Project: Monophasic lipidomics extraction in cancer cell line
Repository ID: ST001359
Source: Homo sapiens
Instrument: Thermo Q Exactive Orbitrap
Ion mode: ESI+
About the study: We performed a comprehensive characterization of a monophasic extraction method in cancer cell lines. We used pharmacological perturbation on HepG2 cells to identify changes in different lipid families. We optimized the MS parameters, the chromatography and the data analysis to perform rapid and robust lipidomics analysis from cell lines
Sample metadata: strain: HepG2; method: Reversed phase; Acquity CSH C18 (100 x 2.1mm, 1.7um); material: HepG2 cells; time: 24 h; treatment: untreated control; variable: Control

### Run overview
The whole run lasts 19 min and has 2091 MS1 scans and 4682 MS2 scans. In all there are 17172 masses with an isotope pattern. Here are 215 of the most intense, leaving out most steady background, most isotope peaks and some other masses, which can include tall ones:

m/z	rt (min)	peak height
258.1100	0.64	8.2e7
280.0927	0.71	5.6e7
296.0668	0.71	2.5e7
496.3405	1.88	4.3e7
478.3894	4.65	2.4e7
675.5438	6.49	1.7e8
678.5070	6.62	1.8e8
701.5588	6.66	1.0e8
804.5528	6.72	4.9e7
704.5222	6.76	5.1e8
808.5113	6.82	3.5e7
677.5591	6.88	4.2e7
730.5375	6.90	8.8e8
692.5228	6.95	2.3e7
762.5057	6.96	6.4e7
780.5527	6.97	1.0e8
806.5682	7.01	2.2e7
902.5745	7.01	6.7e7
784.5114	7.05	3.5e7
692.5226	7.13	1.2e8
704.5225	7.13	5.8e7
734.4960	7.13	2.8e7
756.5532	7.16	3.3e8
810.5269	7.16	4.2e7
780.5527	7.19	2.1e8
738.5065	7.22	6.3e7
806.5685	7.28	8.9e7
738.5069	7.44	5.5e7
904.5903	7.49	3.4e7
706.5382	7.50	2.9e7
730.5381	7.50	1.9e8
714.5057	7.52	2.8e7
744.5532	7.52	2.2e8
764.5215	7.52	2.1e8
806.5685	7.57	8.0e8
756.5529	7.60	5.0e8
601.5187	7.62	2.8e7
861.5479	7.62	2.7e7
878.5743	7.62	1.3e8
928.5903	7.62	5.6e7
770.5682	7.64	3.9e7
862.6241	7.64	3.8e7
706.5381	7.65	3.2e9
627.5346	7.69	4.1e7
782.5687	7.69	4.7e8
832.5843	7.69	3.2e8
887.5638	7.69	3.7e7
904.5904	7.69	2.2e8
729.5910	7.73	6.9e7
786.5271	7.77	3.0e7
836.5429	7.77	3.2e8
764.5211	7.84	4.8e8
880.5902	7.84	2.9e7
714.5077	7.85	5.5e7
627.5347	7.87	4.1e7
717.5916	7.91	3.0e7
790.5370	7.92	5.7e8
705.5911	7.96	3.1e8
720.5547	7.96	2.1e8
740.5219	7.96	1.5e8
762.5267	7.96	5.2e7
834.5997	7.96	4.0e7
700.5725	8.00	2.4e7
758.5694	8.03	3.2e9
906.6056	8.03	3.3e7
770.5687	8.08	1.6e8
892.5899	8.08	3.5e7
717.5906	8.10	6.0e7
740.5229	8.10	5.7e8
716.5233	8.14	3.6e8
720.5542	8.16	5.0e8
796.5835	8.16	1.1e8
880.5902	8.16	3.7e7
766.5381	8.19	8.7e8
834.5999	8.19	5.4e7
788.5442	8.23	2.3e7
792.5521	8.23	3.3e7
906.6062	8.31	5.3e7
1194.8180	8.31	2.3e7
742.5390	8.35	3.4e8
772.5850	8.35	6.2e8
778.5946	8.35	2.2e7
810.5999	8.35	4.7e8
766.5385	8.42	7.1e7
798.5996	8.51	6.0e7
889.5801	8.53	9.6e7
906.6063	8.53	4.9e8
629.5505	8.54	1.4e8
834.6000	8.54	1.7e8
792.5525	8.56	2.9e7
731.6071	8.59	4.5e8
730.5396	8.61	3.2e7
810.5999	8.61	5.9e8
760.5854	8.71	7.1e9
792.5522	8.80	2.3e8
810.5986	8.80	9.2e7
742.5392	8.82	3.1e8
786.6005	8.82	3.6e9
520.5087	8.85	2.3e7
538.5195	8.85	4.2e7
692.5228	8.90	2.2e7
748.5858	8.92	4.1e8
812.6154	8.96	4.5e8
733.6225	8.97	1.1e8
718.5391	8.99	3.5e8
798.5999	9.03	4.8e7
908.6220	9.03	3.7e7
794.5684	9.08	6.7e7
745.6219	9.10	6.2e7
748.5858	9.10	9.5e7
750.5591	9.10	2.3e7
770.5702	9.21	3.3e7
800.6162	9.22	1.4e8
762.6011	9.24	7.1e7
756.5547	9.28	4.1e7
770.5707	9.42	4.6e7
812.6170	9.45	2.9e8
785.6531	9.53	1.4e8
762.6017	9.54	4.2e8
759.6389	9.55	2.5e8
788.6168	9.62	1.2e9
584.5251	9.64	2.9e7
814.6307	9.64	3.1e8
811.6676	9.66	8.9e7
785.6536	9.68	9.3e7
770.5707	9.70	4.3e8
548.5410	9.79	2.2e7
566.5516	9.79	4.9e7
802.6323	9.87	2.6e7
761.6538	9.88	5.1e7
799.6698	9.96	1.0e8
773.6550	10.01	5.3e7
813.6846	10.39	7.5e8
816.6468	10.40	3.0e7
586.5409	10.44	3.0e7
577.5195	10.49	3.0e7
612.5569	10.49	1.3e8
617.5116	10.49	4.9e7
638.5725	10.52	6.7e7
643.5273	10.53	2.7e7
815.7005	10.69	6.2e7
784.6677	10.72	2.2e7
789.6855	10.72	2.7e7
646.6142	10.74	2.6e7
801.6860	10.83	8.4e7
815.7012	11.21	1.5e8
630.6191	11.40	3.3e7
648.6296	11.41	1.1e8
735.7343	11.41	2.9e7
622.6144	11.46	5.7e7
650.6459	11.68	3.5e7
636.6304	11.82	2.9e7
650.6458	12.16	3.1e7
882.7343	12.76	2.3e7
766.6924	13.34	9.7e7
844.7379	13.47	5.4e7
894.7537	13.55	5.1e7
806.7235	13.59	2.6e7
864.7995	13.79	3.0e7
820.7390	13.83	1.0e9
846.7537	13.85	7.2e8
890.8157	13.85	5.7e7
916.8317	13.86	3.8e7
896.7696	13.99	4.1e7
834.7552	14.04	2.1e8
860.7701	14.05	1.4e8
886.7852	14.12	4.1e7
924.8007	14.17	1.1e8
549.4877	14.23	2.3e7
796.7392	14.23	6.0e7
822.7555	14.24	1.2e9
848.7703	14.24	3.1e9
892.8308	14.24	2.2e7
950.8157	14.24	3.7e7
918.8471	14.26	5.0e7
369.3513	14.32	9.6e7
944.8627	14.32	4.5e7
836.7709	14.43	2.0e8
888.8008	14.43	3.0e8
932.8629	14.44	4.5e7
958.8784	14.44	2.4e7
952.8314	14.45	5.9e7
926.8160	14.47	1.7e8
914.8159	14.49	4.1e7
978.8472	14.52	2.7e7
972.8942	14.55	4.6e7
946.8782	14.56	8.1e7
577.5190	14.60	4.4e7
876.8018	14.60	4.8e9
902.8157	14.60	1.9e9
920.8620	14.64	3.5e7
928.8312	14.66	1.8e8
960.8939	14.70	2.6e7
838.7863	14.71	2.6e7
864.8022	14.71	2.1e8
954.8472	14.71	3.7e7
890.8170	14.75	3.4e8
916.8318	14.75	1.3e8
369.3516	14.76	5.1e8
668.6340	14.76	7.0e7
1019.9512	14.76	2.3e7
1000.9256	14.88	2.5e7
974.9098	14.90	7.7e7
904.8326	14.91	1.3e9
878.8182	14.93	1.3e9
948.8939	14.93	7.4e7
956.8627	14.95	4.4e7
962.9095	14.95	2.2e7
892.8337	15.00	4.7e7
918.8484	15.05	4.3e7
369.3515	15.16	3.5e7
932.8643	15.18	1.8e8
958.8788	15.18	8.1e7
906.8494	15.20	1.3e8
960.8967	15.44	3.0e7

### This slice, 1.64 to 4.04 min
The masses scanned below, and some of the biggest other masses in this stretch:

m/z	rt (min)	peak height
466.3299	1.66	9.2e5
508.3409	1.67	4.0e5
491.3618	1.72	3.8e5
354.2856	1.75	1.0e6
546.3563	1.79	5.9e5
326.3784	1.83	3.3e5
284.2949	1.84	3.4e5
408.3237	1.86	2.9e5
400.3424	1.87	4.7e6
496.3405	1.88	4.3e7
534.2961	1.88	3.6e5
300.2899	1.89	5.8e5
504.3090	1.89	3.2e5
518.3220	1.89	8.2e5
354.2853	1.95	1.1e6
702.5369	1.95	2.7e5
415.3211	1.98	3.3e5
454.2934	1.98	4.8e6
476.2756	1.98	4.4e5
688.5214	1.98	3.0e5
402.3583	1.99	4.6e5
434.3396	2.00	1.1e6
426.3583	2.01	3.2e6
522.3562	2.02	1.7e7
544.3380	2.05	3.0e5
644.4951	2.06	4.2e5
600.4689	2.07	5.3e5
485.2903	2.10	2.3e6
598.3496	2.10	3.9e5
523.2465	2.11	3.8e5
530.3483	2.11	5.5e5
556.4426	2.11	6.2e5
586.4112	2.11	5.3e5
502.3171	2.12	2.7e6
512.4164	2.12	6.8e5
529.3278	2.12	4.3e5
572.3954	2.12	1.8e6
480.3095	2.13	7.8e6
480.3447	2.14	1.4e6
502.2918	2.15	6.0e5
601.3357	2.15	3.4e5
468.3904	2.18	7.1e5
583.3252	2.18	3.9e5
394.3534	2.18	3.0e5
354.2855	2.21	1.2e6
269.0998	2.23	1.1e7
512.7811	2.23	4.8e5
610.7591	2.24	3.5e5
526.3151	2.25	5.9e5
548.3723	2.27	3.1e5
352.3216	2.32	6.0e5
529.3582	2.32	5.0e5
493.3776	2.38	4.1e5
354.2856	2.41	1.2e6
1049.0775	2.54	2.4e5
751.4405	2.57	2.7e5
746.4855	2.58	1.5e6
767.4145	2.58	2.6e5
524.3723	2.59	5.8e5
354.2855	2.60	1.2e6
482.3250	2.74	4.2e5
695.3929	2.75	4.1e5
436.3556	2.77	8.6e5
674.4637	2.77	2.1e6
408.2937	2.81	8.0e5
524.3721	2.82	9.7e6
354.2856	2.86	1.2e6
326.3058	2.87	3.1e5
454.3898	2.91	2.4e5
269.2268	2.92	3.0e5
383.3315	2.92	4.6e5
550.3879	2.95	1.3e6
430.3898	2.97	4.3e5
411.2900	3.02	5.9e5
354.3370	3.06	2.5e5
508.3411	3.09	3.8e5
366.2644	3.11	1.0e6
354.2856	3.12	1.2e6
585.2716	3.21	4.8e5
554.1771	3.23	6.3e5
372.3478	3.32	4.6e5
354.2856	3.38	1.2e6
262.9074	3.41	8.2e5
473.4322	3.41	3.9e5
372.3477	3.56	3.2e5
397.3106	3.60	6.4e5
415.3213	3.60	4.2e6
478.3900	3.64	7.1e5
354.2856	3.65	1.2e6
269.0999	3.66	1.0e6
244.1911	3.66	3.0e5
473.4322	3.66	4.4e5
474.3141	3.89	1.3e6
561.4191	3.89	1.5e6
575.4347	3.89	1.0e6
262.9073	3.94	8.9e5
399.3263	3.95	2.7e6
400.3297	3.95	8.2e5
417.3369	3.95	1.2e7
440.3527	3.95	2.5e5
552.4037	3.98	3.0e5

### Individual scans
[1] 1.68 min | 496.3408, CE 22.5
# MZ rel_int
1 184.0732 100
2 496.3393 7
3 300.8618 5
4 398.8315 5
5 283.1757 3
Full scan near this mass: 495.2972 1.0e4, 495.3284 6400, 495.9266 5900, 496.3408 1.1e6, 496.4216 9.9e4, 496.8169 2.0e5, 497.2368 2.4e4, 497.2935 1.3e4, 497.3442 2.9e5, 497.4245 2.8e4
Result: Ion formula C24H51NO7P+; adduct and structure open. Estimated probability 0.92. Likely class: Glycerophospholipids.
Peaks: m/z 496.3393 C24H51NO7P+ (precursor); m/z 184.0732 C5H15NO4P+

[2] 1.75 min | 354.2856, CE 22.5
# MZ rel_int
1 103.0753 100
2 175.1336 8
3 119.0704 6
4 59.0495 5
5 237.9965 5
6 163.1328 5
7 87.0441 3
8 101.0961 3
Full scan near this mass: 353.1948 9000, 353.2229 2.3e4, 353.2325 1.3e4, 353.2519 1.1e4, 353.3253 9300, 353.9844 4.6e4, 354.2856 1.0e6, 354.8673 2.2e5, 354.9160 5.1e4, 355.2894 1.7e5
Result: Ion C17H40NO6+, likely [M+NH4]+ of C17H36O6; structure open. Estimated probability 0.93. Likely class: Organooxygen compounds.
Peaks: m/z 175.1336 C9H19O3+; m/z 163.1328 C8H19O3+; m/z 119.0704 C5H11O3+; m/z 103.0753 C5H11O2+; m/z 59.0495 C3H7O+
Chance of each structure for C17H36O6 [M+NH4]+: CCCCOCCOCCOCOCCOCCOCCCC, p=28%; something else, p=72%

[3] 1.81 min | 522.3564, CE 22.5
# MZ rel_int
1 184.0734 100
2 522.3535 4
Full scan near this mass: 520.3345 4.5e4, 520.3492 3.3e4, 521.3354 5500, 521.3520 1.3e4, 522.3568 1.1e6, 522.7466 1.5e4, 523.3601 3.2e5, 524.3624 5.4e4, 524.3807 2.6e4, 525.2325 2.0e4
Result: Ion formula C26H53NO7P+; adduct and structure open. Estimated probability 1.00.
Peaks: m/z 522.3535 C26H53NO7P+ (precursor); m/z 184.0734 C5H15NO4P+

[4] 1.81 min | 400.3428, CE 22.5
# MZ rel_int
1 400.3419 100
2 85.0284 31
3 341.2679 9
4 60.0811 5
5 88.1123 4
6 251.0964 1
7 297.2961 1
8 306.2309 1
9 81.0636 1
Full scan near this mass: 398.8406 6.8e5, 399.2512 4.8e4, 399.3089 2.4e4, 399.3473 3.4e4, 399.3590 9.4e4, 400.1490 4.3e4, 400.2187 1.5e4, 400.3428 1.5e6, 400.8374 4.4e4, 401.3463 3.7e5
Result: acylcarnitine; CAR 16:0; C23H45NO4; [M+H]+.
Peaks: m/z 400.3419 C23H46NO4+ (precursor); m/z 341.2679 C20H37O4+ loss of C3H9N; m/z 88.1123 C5H14N+; m/z 85.0284 C4H5O2+; m/z 60.0811 C3H10N+

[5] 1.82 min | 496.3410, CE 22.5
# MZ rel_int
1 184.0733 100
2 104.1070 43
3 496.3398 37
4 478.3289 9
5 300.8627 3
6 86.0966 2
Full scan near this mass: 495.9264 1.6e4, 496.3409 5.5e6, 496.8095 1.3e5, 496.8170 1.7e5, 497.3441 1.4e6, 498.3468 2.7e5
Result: lysophosphatidylcholine; LPC 16:0; C24H50NO7P; [M+H]+.
Peaks: m/z 496.3398 C24H51NO7P+ (precursor); m/z 478.3289 C24H49NO6P+ loss of H2O; m/z 184.0733 C5H15NO4P+; m/z 104.1070 C5H14NO+

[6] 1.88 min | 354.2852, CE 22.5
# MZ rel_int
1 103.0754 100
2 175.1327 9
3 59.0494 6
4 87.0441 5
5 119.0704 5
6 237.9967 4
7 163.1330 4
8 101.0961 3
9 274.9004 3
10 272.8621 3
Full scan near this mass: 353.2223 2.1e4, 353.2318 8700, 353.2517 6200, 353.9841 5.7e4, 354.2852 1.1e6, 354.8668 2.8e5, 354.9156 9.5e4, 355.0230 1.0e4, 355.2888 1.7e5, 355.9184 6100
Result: Ion C17H40NO6+, likely [M+NH4]+ of C17H36O6; structure open. Estimated probability 0.93. Likely class: Organooxygen compounds.
Peaks: m/z 175.1327 C9H19O3+; m/z 119.0704 C5H11O3+; m/z 103.0754 C5H11O2+; m/z 87.0441 C4H7O2+; m/z 59.0494 C3H7O+
Chance of each structure for C17H36O6 [M+NH4]+: CCCCOCCOCCOCOCCOCCOCCCC, p=28%; something else, p=72%

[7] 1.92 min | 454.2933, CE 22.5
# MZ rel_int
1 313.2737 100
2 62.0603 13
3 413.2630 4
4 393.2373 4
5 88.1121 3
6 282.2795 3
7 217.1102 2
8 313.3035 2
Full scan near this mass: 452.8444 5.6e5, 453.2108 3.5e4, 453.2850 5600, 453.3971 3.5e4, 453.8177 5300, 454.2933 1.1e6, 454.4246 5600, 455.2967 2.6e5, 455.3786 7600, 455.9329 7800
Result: [M+H]+ of LPE 16:0, C21H44NO7P (rule-based lipid annotation). The spectrum gives chain length, not branching or attachment site.
Peaks: m/z 313.2737 C19H37O3+; m/z 62.0603 C2H8NO+

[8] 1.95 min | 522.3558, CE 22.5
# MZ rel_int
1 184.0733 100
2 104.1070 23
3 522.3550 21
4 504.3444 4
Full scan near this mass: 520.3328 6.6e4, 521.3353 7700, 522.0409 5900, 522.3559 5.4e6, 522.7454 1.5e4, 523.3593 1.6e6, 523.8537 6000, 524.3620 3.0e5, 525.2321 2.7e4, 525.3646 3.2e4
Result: Ion formula C26H53NO7P+; adduct and structure open. Estimated probability 1.00. Likely class: Glycerophospholipids.
Peaks: m/z 522.3550 C26H53NO7P+ (precursor); m/z 504.3444 C26H51NO6P+ loss of H2O; m/z 184.0733 C5H15NO4P+; m/z 104.1070 C5H14NO+

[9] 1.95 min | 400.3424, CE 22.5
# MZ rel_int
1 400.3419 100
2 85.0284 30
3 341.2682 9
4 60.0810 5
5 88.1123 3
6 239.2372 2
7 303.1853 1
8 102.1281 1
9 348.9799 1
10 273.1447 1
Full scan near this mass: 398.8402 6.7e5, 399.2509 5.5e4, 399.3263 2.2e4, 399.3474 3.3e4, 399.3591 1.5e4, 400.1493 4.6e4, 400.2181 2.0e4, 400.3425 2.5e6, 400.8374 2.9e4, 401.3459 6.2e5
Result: CAR 16:0, C23H45NO4, [M+H]+; acylcarnitine by its class-specific fragments.
Peaks: m/z 400.3419 C23H46NO4+ (precursor); m/z 341.2682 C20H37O4+ loss of C3H9N; m/z 239.2372 C16H31O+; m/z 88.1123 C5H14N+; m/z 85.0284 C4H5O2+; m/z 60.0810 C3H10N+

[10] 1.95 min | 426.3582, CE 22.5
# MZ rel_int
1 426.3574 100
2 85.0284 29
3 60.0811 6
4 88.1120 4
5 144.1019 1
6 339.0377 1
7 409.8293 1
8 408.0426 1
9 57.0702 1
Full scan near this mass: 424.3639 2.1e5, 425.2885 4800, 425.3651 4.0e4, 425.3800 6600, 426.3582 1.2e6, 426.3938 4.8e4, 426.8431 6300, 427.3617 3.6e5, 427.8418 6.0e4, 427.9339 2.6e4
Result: Ion formula C25H48NO4+; adduct and structure open. Estimated probability 1.00. Likely class: Fatty Acyls.
Peaks: m/z 426.3574 C25H48NO4+ (precursor); m/z 144.1019 C7H14NO2+; m/z 88.1120 C5H14N+; m/z 85.0284 C4H5O2+; m/z 60.0811 C3H10N+

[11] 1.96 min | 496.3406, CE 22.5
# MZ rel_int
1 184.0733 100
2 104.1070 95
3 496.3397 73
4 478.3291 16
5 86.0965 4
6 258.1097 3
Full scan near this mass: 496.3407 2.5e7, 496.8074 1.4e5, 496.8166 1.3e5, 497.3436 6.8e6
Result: lysophosphatidylcholine; LPC 16:0; C24H50NO7P; [M+H]+. Branching and the place of the chain on the backbone are not determined.
Peaks: m/z 496.3397 C24H51NO7P+ (precursor); m/z 478.3291 C24H49NO6P+ loss of H2O; m/z 184.0733 C5H15NO4P+; m/z 104.1070 C5H14NO+

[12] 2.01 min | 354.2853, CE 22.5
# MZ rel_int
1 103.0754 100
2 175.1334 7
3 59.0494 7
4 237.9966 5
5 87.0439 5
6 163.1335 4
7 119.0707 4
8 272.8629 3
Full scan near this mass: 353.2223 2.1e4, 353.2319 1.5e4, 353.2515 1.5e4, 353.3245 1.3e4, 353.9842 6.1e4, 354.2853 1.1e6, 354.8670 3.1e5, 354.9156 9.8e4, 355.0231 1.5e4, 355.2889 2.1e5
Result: Ion C17H40NO6+, likely [M+NH4]+ of C17H36O6; structure open. Estimated probability 0.93. Likely class: Organooxygen compounds.
Peaks: m/z 175.1334 C9H19O3+; m/z 163.1335 C8H19O3+; m/z 103.0754 C5H11O2+; m/z 87.0439 C4H7O2+; m/z 59.0494 C3H7O+
Chance of each structure for C17H36O6 [M+NH4]+: CCCCOCCOCCOCOCCOCCOCCCC, p=28%; something else, p=72%

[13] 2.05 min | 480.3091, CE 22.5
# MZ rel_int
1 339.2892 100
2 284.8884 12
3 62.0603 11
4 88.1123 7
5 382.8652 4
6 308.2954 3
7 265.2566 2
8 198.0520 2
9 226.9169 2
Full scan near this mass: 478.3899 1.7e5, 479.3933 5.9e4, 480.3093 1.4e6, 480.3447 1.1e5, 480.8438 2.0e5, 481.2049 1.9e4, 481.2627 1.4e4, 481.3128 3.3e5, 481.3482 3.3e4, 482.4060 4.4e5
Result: Lipid: LPE 18:1 (C23H46NO7P, [M+H]+).
Peaks: m/z 339.2892 C21H39O3+; m/z 88.1123 C5H14N+; m/z 62.0603 C2H8NO+

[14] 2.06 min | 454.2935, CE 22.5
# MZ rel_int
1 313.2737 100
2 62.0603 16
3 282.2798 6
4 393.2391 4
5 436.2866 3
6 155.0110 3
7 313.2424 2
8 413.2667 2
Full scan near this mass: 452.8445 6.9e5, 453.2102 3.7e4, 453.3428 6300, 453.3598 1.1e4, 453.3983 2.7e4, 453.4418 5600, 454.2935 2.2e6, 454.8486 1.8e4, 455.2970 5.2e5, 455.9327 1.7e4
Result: Level 3: LPE 16:0 | C21H44NO7P | [M+H]+.
Peaks: m/z 313.2737 C19H37O3+; m/z 282.2798 C18H36NO+; m/z 62.0603 C2H8NO+

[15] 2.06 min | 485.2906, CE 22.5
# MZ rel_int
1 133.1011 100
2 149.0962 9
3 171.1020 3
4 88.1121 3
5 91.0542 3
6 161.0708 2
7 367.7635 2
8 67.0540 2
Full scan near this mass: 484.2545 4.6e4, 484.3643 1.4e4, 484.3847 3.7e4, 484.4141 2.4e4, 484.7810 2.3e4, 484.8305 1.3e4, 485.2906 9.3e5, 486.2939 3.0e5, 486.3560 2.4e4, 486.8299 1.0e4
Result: [M+H]+ of C29H40O6, probably CCCc1ccc(C2OC(C(O)CO)C3OC(c4ccc(CCC)cc4)OC(CCC)C3O2)cc1. Estimated probability 0.84. Likely class: Benzene and substituted derivatives.
Peaks: m/z 149.0962 C10H13O+; m/z 133.1011 C10H13+
Chance of each structure for C29H40O6 [M+H]+: CCCc1ccc(C2OC(C(O)CO)C3OC(c4ccc(CCC)cc4)OC(CCC)C3O2)cc1, p=84%; something else, p=16%

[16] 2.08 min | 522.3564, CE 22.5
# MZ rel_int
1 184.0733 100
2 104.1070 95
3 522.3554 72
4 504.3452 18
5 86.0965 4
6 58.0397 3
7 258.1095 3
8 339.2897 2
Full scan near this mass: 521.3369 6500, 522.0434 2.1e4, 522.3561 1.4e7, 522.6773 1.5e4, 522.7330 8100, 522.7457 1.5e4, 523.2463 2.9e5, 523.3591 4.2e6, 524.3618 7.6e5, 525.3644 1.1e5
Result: Level 3: LPC 18:1 | C26H52NO7P | [M+H]+.
Peaks: m/z 522.3554 C26H53NO7P+ (precursor); m/z 504.3452 C26H51NO6P+ loss of H2O; m/z 184.0733 C5H15NO4P+; m/z 104.1070 C5H14NO+

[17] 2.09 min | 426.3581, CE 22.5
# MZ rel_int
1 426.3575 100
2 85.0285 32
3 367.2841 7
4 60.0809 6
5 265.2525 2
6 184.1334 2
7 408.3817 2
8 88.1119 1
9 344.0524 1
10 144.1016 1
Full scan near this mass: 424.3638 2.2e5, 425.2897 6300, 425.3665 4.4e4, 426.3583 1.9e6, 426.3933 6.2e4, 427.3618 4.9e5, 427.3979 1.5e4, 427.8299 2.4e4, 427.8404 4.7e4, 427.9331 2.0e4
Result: acylcarnitine; CAR 18:1; C25H47NO4; [M+H]+.
Peaks: m/z 426.3575 C25H48NO4+ (precursor); m/z 367.2841 C22H39O4+ loss of C3H9N; m/z 265.2525 C18H33O+; m/z 184.1334 C10H18NO2+; m/z 88.1119 C5H14N+; m/z 85.0285 C4H5O2+; m/z 60.0809 C3H10N+

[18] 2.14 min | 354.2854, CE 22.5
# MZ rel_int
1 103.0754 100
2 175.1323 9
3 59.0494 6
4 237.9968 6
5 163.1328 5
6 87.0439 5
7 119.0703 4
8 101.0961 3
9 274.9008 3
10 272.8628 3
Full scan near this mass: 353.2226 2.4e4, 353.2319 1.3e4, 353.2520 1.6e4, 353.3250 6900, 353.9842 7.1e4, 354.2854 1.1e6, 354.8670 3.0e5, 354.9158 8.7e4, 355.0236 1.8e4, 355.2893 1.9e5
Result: Ion C17H40NO6+, likely [M+NH4]+ of C17H36O6; structure open. Estimated probability 0.92.
Peaks: m/z 175.1323 C9H19O3+; m/z 163.1328 C8H19O3+; m/z 103.0754 C5H11O2+; m/z 87.0439 C4H7O2+; m/z 59.0494 C3H7O+
Chance of each structure for C17H36O6 [M+NH4]+: CCCCOCCOCCOCOCCOCCOCCCC, p=28%; something else, p=72%

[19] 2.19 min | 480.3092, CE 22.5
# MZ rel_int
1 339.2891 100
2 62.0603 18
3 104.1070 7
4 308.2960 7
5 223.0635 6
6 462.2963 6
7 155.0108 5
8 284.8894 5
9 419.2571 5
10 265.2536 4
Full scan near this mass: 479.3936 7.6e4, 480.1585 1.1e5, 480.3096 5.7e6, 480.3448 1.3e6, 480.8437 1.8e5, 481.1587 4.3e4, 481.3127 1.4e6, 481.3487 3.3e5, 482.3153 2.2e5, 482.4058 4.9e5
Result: [M+H]+ of LPE 18:1, C23H46NO7P (rule-based lipid annotation). The chain is known only by its carbons and double bonds.
Peaks: m/z 462.2963 C23H45NO6P+ loss of H2O; m/z 419.2571 C21H40O6P+ loss of C2H7NO; m/z 339.2891 C21H39O3+; m/z 308.2960 C20H38NO+; m/z 155.0108 C3H8O5P+; m/z 62.0603 C2H8NO+

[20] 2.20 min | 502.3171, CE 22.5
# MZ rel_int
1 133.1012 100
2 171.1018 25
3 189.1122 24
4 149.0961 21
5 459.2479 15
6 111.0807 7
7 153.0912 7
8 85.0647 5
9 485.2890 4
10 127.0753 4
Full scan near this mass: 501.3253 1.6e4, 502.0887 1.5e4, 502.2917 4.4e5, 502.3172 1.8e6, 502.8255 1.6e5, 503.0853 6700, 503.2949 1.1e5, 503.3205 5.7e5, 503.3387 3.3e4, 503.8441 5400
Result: Elutes with scan 15, and the two masses fit one molecule, C29H40O6, as [M+H]+ there and [M+NH4]+ here. [M+NH4]+ of C29H40O6; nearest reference CCCc1ccc(C2OC(C(O)CO)C3OC(c4ccc(CCC)cc4)OC(CCC)C3O2)cc1, or a close isomer. Class: Benzenoids > Benzene and substituted derivatives.
Peaks: m/z 485.2890 C29H41O6+ loss of NH3; m/z 189.1122 C9H17O4+; m/z 171.1018 C9H15O3+; m/z 153.0912 C9H13O2+; m/z 149.0961 C10H13O+; m/z 133.1012 C10H13+; m/z 85.0647 C5H9O+

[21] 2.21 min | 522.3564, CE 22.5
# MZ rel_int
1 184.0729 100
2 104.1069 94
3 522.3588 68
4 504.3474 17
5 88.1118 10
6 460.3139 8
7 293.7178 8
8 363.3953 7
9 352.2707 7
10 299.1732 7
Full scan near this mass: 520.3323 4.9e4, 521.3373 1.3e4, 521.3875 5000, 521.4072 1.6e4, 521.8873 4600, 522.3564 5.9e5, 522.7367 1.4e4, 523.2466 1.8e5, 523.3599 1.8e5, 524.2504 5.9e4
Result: LPC 18:1, C26H52NO7P, [M+H]+; lysophosphatidylcholine by its class-specific fragments. Double-bond position and branching are not determined.
Peaks: m/z 522.3588 C26H53NO7P+ (precursor); m/z 504.3474 C26H51NO6P+ loss of H2O; m/z 184.0729 C5H15NO4P+; m/z 104.1069 C5H14NO+; m/z 88.1118 C5H14N+

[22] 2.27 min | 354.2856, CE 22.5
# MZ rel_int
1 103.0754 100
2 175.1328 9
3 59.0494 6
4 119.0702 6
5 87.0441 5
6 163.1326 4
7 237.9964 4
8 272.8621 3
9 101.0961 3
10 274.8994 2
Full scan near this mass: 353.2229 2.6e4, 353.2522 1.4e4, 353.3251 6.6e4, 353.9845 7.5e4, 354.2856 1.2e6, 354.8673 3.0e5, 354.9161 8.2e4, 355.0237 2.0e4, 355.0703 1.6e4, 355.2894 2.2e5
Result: Ion C17H40NO6+, likely [M+NH4]+ of C17H36O6; structure open. Estimated probability 0.93. Likely class: Organooxygen compounds.
Peaks: m/z 175.1328 C9H19O3+; m/z 119.0702 C5H11O3+; m/z 103.0754 C5H11O2+; m/z 87.0441 C4H7O2+; m/z 59.0494 C3H7O+
Chance of each structure for C17H36O6 [M+NH4]+: CCCCOCCOCCOCOCCOCCOCCCC, p=28%; something else, p=72%

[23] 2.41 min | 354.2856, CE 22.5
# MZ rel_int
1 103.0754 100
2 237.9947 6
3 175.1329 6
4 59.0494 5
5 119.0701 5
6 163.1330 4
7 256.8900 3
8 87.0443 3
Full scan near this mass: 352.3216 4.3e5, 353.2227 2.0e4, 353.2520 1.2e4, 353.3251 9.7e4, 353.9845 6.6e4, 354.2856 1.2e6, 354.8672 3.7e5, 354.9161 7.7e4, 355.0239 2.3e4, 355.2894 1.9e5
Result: Ion C17H40NO6+, likely [M+NH4]+ of C17H36O6; structure open. Estimated probability 0.92. Likely class: Organooxygen compounds.
Peaks: m/z 175.1329 C9H19O3+; m/z 119.0701 C5H11O3+; m/z 103.0754 C5H11O2+; m/z 59.0494 C3H7O+
Chance of each structure for C17H36O6 [M+NH4]+: CCCCOCCOCCOCOCCOCCOCCCC, p=28%; something else, p=72%

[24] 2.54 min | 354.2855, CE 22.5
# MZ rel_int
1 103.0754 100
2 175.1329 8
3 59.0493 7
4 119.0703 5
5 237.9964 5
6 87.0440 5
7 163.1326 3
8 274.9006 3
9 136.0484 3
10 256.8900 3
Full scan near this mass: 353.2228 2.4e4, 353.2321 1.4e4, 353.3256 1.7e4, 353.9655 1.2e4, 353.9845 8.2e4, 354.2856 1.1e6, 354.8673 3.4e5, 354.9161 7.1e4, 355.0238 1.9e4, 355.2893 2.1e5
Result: Ion C17H40NO6+, likely [M+NH4]+ of C17H36O6; structure open. Estimated probability 0.92. Likely class: Organooxygen compounds.
Peaks: m/z 175.1329 C9H19O3+; m/z 119.0703 C5H11O3+; m/z 103.0754 C5H11O2+; m/z 87.0440 C4H7O2+; m/z 59.0493 C3H7O+
Chance of each structure for C17H36O6 [M+NH4]+: CCCCOCCOCCOCOCCOCCOCCCC, p=28%; something else, p=72%

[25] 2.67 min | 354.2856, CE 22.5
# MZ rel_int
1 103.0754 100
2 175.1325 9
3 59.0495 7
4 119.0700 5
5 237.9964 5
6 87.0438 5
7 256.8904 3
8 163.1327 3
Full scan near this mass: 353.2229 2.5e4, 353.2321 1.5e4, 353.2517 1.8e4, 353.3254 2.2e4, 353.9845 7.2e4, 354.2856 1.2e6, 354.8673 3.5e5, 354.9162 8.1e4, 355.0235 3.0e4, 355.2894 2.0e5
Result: Ion C17H40NO6+, likely [M+NH4]+ of C17H36O6; structure open. Estimated probability 0.92.
Peaks: m/z 175.1325 C9H19O3+; m/z 119.0700 C5H11O3+; m/z 103.0754 C5H11O2+; m/z 87.0438 C4H7O2+; m/z 59.0495 C3H7O+
Chance of each structure for C17H36O6 [M+NH4]+: CCCCOCCOCCOCOCCOCCOCCCC, p=28%; something else, p=72%

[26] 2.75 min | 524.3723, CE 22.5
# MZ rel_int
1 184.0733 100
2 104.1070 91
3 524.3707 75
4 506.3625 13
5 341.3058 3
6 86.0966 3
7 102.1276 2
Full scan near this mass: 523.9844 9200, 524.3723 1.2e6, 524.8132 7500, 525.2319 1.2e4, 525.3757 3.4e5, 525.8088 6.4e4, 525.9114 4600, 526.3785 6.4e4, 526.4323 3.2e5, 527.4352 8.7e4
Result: Lipid: LPC 18:0 (C26H54NO7P, [M+H]+).
Peaks: m/z 524.3707 C26H55NO7P+ (precursor); m/z 506.3625 C26H53NO6P+ loss of H2O; m/z 184.0733 C5H15NO4P+; m/z 104.1070 C5H14NO+

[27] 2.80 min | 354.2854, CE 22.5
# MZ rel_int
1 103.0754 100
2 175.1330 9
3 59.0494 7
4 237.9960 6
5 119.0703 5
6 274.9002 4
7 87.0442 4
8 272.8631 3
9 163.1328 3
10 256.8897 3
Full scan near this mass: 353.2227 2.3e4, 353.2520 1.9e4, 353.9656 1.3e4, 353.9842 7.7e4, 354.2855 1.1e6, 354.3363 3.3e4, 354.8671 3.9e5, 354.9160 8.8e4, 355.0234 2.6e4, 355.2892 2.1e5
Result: Ion C17H40NO6+, likely [M+NH4]+ of C17H36O6; structure open. Estimated probability 0.92. Likely class: Organooxygen compounds.
Peaks: m/z 175.1330 C9H19O3+; m/z 119.0703 C5H11O3+; m/z 103.0754 C5H11O2+; m/z 87.0442 C4H7O2+; m/z 59.0494 C3H7O+
Chance of each structure for C17H36O6 [M+NH4]+: CCCCOCCOCCOCOCCOCCOCCCC, p=28%; something else, p=72%

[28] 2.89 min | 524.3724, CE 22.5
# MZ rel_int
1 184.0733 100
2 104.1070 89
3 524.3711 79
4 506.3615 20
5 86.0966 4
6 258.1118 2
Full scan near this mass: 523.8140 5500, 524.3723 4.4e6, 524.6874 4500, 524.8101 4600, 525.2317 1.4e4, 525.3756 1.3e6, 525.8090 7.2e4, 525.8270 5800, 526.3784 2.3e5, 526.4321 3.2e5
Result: Level 3: LPC 18:0 | C26H54NO7P | [M+H]+.
Peaks: m/z 524.3711 C26H55NO7P+ (precursor); m/z 506.3615 C26H53NO6P+ loss of H2O; m/z 184.0733 C5H15NO4P+; m/z 104.1070 C5H14NO+

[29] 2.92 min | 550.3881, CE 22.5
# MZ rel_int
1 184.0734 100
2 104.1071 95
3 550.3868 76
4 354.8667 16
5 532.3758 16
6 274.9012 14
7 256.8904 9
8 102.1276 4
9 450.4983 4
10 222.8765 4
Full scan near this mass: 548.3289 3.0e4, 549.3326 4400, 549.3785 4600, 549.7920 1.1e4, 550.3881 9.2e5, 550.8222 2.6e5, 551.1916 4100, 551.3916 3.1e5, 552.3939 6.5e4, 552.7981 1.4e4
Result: Level 3: LPC 20:1 | C28H56NO7P | [M+H]+.
Peaks: m/z 550.3868 C28H57NO7P+ (precursor); m/z 532.3758 C28H55NO6P+ loss of H2O; m/z 184.0734 C5H15NO4P+; m/z 104.1071 C5H14NO+; m/z 102.1276 C6H16N+

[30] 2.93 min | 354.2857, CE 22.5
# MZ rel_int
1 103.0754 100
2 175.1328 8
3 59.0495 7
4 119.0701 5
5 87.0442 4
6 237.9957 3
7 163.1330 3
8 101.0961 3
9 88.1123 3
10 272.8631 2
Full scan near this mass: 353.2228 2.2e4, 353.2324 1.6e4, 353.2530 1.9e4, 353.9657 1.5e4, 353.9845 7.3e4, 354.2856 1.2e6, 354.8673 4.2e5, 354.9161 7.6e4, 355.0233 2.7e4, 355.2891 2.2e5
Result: Ion C17H40NO6+, likely [M+NH4]+ of C17H36O6; structure open. Estimated probability 0.93. Likely class: Organooxygen compounds.
Peaks: m/z 175.1328 C9H19O3+; m/z 119.0701 C5H11O3+; m/z 103.0754 C5H11O2+; m/z 87.0442 C4H7O2+; m/z 59.0495 C3H7O+
Chance of each structure for C17H36O6 [M+NH4]+: CCCCOCCOCCOCOCCOCCOCCCC, p=28%; something else, p=72%

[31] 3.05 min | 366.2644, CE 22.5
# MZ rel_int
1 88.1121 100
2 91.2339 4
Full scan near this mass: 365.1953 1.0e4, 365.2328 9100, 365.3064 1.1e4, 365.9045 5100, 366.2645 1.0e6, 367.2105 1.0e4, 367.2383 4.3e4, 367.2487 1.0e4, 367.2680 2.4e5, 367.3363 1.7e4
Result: Ion formula C21H36NO4+; adduct and structure open. This scan alone may not settle the call. Estimated probability 0.90.
Peaks: m/z 88.1121 C5H14N+

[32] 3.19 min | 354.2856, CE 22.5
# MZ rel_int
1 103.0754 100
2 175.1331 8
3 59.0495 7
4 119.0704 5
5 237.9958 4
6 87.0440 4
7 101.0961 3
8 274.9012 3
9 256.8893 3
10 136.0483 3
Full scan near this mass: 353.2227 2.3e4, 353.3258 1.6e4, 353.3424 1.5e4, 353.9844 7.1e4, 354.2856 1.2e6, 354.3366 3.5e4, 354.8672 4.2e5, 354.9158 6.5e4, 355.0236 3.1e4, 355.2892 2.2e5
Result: Ion C17H40NO6+, likely [M+NH4]+ of C17H36O6; structure open. Estimated probability 0.92. Likely class: Organooxygen compounds.
Peaks: m/z 175.1331 C9H19O3+; m/z 119.0704 C5H11O3+; m/z 103.0754 C5H11O2+; m/z 59.0495 C3H7O+
Chance of each structure for C17H36O6 [M+NH4]+: CCCCOCCOCCOCOCCOCCOCCCC, p=28%; something else, p=72%

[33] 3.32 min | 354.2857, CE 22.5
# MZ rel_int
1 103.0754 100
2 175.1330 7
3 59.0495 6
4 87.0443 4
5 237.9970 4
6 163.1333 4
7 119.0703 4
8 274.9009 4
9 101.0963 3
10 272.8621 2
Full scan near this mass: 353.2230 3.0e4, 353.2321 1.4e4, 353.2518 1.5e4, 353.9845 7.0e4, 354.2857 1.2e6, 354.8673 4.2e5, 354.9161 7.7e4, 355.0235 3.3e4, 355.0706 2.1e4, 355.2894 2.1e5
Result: Ion C17H40NO6+, likely [M+NH4]+ of C17H36O6; structure open. Estimated probability 0.93. Likely class: Organooxygen compounds.
Peaks: m/z 175.1330 C9H19O3+; m/z 163.1333 C8H19O3+; m/z 103.0754 C5H11O2+; m/z 87.0443 C4H7O2+; m/z 59.0495 C3H7O+
Chance of each structure for C17H36O6 [M+NH4]+: CCCCOCCOCCOCOCCOCCOCCCC, p=28%; something else, p=72%

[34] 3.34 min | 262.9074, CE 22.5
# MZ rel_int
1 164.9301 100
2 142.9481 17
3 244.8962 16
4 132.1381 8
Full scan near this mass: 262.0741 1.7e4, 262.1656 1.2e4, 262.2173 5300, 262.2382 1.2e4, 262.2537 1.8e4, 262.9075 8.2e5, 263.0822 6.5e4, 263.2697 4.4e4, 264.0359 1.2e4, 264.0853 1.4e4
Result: Reads as inorganic or metal-containing ion. Estimated probability 0.80.

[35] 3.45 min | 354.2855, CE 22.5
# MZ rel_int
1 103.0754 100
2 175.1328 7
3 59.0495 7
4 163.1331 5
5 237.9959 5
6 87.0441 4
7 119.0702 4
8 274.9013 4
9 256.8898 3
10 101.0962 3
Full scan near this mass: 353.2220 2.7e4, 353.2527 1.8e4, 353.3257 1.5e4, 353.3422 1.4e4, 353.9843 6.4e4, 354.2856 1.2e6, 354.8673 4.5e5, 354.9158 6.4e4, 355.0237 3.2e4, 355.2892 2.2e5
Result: Ion C17H40NO6+, likely [M+NH4]+ of C17H36O6; structure open. Estimated probability 0.92. Likely class: Organooxygen compounds.
Peaks: m/z 175.1328 C9H19O3+; m/z 163.1331 C8H19O3+; m/z 119.0702 C5H11O3+; m/z 103.0754 C5H11O2+; m/z 87.0441 C4H7O2+; m/z 59.0495 C3H7O+
Chance of each structure for C17H36O6 [M+NH4]+: CCCCOCCOCCOCOCCOCCOCCCC, p=28%; something else, p=72%

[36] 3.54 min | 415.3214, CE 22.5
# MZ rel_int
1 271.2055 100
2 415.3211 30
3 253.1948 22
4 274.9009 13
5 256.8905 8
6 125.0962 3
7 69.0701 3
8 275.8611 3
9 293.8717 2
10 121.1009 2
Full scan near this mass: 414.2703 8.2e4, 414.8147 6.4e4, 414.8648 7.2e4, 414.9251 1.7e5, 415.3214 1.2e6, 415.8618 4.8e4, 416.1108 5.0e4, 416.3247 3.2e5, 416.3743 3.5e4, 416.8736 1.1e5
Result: Formula C27H42O3, ion [M+H]+. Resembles diosgenin (CC1CCC2(OC1)OC1CC3C4CC=C5CC(O)CCC5(C)C4CCC3(C)C1C2C) but not peak for peak; possibly an isomer.
Peaks: m/z 415.3211 C27H43O3+ (precursor); m/z 271.2055 C19H27O+; m/z 253.1948 C19H25+; m/z 121.1009 C9H13+

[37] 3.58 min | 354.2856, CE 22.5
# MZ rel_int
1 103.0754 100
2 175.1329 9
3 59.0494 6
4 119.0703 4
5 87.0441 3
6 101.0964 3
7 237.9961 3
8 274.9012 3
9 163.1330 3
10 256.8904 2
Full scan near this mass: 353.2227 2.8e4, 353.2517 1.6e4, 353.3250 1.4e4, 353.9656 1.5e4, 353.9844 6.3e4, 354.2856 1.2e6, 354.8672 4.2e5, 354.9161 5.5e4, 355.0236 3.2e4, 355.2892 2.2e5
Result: Ion C17H40NO6+, likely [M+NH4]+ of C17H36O6; structure open. Estimated probability 0.92. Likely class: Organooxygen compounds.
Peaks: m/z 175.1329 C9H19O3+; m/z 119.0703 C5H11O3+; m/z 103.0754 C5H11O2+; m/z 59.0494 C3H7O+
Chance of each structure for C17H36O6 [M+NH4]+: CCCCOCCOCCOCOCCOCCOCCCC, p=28%; something else, p=72%

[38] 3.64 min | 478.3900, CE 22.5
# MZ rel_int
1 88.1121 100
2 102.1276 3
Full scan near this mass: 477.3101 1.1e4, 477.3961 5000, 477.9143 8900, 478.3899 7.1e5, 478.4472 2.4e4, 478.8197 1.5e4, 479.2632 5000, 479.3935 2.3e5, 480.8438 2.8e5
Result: Ion formula C29H52NO4+; adduct and structure open. Estimated probability 0.97.
Peaks: m/z 88.1121 C5H14N+

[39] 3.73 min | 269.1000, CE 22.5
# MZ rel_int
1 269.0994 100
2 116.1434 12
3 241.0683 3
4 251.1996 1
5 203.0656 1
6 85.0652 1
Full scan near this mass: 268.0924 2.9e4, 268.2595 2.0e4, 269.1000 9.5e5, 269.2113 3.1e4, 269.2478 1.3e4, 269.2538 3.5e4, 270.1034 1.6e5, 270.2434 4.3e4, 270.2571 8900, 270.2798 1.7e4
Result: Mass differences fit C2H4 to 241.0683. Formula: undetermined. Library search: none.

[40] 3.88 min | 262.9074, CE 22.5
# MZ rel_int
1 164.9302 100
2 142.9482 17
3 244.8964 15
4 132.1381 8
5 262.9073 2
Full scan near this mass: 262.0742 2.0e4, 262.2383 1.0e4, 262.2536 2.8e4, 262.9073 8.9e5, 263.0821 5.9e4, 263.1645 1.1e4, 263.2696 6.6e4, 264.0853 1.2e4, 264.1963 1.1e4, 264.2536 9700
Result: Reads as inorganic or metal-containing ion. Estimated probability 0.80.

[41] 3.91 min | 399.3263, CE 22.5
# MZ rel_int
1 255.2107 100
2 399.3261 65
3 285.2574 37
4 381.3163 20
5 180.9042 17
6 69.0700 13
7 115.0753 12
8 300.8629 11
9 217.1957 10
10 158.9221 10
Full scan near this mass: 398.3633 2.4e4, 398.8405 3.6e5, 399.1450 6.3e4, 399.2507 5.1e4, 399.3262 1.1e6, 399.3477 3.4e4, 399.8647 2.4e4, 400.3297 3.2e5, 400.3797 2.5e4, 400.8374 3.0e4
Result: Ion formula C27H43O2+; adduct and structure open. Estimated probability 0.98.
Peaks: m/z 399.3261 C27H43O2+ (precursor); m/z 381.3163 C27H41O+ loss of H2O; m/z 285.2574 C21H33+; m/z 255.2107 C19H27+; m/z 217.1957 C16H25+; m/z 115.0753 C6H11O2+; m/z 69.0700 C5H9+

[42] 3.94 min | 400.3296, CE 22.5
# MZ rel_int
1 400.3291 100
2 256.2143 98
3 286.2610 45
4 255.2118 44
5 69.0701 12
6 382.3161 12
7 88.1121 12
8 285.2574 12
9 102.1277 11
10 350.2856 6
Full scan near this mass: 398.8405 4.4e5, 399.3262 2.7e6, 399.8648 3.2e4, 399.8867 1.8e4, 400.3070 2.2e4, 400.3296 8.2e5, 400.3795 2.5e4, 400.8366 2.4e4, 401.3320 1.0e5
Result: Ion formula C27H43O2+; adduct and structure open. What was isolated is the M+1 isotope of that ion.

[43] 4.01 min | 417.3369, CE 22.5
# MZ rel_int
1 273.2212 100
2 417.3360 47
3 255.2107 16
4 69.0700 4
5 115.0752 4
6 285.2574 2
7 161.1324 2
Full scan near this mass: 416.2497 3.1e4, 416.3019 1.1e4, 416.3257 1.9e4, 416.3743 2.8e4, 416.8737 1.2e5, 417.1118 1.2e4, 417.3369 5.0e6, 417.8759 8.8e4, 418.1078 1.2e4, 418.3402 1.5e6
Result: Neutral formula C27H44O3 ([M+H]+); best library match Tigogenin, SMILES CC1CCC2(OC1)OC1CC3C4CCC5CC(O)CCC5(C)C4CCC3(C)C1C2C. (Prenol lipids).
Peaks: m/z 417.3360 C27H45O3+ (precursor); m/z 285.2574 C21H33+; m/z 273.2212 C19H29O+; m/z 255.2107 C19H27+; m/z 161.1324 C12H17+; m/z 115.0752 C6H11O2+; m/z 69.0700 C5H9+

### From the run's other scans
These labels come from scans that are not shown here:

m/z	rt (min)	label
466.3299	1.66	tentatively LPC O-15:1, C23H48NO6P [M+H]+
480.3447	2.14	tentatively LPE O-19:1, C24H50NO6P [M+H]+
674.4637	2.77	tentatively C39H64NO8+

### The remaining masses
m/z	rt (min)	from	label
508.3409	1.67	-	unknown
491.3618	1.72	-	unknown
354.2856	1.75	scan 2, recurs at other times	probably C17H36O6 [M+NH4]+ (perhaps background, or a peak's tail)
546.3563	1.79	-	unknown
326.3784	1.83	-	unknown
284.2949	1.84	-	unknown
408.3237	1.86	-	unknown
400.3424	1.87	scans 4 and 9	CAR 16:0, C23H45NO4 [M+H]+
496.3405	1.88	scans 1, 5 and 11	LPC 16:0, C24H50NO7P [M+H]+
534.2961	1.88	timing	probably [M+K]+ of the molecule that gives 496.3405 (LPC 16:0)
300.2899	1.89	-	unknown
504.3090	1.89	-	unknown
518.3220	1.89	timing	probably [M+Na]+ of the molecule that gives 496.3405 (LPC 16:0)
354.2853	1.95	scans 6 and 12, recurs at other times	probably C17H36O6 [M+NH4]+ (perhaps background, or a peak's tail)
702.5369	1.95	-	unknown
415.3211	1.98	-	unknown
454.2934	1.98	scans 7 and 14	LPE 16:0, C21H44NO7P [M+H]+
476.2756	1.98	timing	probably [M+Na]+ of the molecule that gives 454.2934 (LPE 16:0)
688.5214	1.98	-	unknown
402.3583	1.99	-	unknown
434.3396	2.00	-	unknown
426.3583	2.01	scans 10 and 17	CAR 18:1, C25H47NO4 [M+H]+
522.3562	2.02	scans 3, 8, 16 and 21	LPC 18:1, C26H52NO7P [M+H]+
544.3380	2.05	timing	probably [M+Na]+ of the molecule that gives 522.3562 (LPC 18:1)
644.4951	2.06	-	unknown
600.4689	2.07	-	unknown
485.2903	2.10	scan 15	likely CCCc1ccc(C2OC(C(O)CO)C3OC(c4ccc(CCC)cc4)OC(CCC)C3O2)cc1, C29H40O6 [M+H]+
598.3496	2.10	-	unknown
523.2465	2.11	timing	probably [M+K]+ of the molecule that gives 485.2903 (C29H40O6)
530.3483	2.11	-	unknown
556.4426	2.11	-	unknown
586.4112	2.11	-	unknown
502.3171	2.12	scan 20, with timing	probably [M+NH4]+ of the molecule that gives 485.2903 (C29H40O6)
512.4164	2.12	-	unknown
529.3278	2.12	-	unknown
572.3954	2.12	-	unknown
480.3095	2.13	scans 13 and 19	LPE 18:1, C23H46NO7P [M+H]+
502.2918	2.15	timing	probably [M+Na]+ of the molecule that gives 480.3095 (LPE 18:1)
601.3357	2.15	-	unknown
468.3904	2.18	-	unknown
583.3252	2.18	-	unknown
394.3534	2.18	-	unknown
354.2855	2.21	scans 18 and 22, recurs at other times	probably C17H36O6 [M+NH4]+ (perhaps background, or a peak's tail)
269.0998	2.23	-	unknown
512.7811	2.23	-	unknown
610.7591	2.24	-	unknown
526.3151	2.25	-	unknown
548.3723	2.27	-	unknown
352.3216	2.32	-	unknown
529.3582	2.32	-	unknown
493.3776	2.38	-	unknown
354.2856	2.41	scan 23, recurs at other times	probably C17H36O6 [M+NH4]+ (perhaps background, or a peak's tail)
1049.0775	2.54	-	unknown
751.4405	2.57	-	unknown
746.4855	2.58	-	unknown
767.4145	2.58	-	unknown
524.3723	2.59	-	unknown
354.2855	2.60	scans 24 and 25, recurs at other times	probably C17H36O6 [M+NH4]+ (perhaps background, or a peak's tail)
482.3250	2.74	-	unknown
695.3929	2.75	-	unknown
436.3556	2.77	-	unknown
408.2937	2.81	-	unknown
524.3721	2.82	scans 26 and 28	LPC 18:0, C26H54NO7P [M+H]+
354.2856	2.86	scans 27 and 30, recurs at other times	probably C17H36O6 [M+NH4]+ (perhaps background, or a peak's tail)
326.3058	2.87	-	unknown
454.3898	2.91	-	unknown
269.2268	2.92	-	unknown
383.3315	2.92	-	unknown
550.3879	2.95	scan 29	LPC 20:1, C28H56NO7P [M+H]+
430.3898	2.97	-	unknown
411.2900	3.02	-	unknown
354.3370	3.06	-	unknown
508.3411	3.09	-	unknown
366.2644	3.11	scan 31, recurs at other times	probably C21H36NO4+ (perhaps background, or a peak's tail)
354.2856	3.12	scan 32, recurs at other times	probably C17H36O6 [M+NH4]+ (perhaps background, or a peak's tail)
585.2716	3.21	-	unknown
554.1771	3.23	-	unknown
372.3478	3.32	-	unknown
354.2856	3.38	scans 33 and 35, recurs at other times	probably C17H36O6 [M+NH4]+ (perhaps background, or a peak's tail)
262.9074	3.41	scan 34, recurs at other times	probably an inorganic or metal-containing ion (perhaps background, or a peak's tail)
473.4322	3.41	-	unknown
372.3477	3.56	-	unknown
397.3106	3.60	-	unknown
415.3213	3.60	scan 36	tentatively diosgenin or an isomer, C27H42O3 [M+H]+
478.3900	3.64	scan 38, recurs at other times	C29H52NO4+ (perhaps background, or a peak's tail)
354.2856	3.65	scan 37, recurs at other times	probably C17H36O6 [M+NH4]+ (perhaps background, or a peak's tail)
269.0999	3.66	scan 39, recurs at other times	unknown (perhaps background, or a peak's tail)
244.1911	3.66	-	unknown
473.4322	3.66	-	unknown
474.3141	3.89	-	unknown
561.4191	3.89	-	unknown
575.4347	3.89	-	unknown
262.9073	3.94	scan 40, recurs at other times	probably an inorganic or metal-containing ion (perhaps background, or a peak's tail)
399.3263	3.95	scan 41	C27H43O2+
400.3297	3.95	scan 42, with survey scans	probably an isotope peak of 399.3263
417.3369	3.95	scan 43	putatively Tigogenin, C27H44O3 [M+H]+
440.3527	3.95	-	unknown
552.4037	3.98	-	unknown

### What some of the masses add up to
- At 1.88 min, 3 masses probably come from one molecule, LPC 16:0 (C24H50NO7P): 496.3405 [M+H]+, 518.3220 [M+Na]+ and 534.2961 [M+K]+.
- At 1.98 min, 2 masses probably come from one molecule, LPE 16:0 (C21H44NO7P): 454.2934 [M+H]+ and 476.2756 [M+Na]+.
- At 2.02 min, 2 masses probably come from one molecule, LPC 18:1 (C26H52NO7P): 522.3562 [M+H]+ and 544.3380 [M+Na]+.
- At 2.10 min, 3 masses probably come from one molecule, likely CCCc1ccc(C2OC(C(O)CO)C3OC(c4ccc(CCC)cc4)OC(CCC)C3O2)cc1 (C29H40O6): 485.2903 [M+H]+, 502.3171 [M+NH4]+ and 523.2465 [M+K]+.
- At 2.13 min, 2 masses probably come from one molecule, LPE 18:1 (C23H46NO7P): 480.3095 [M+H]+ and 502.2918 [M+Na]+.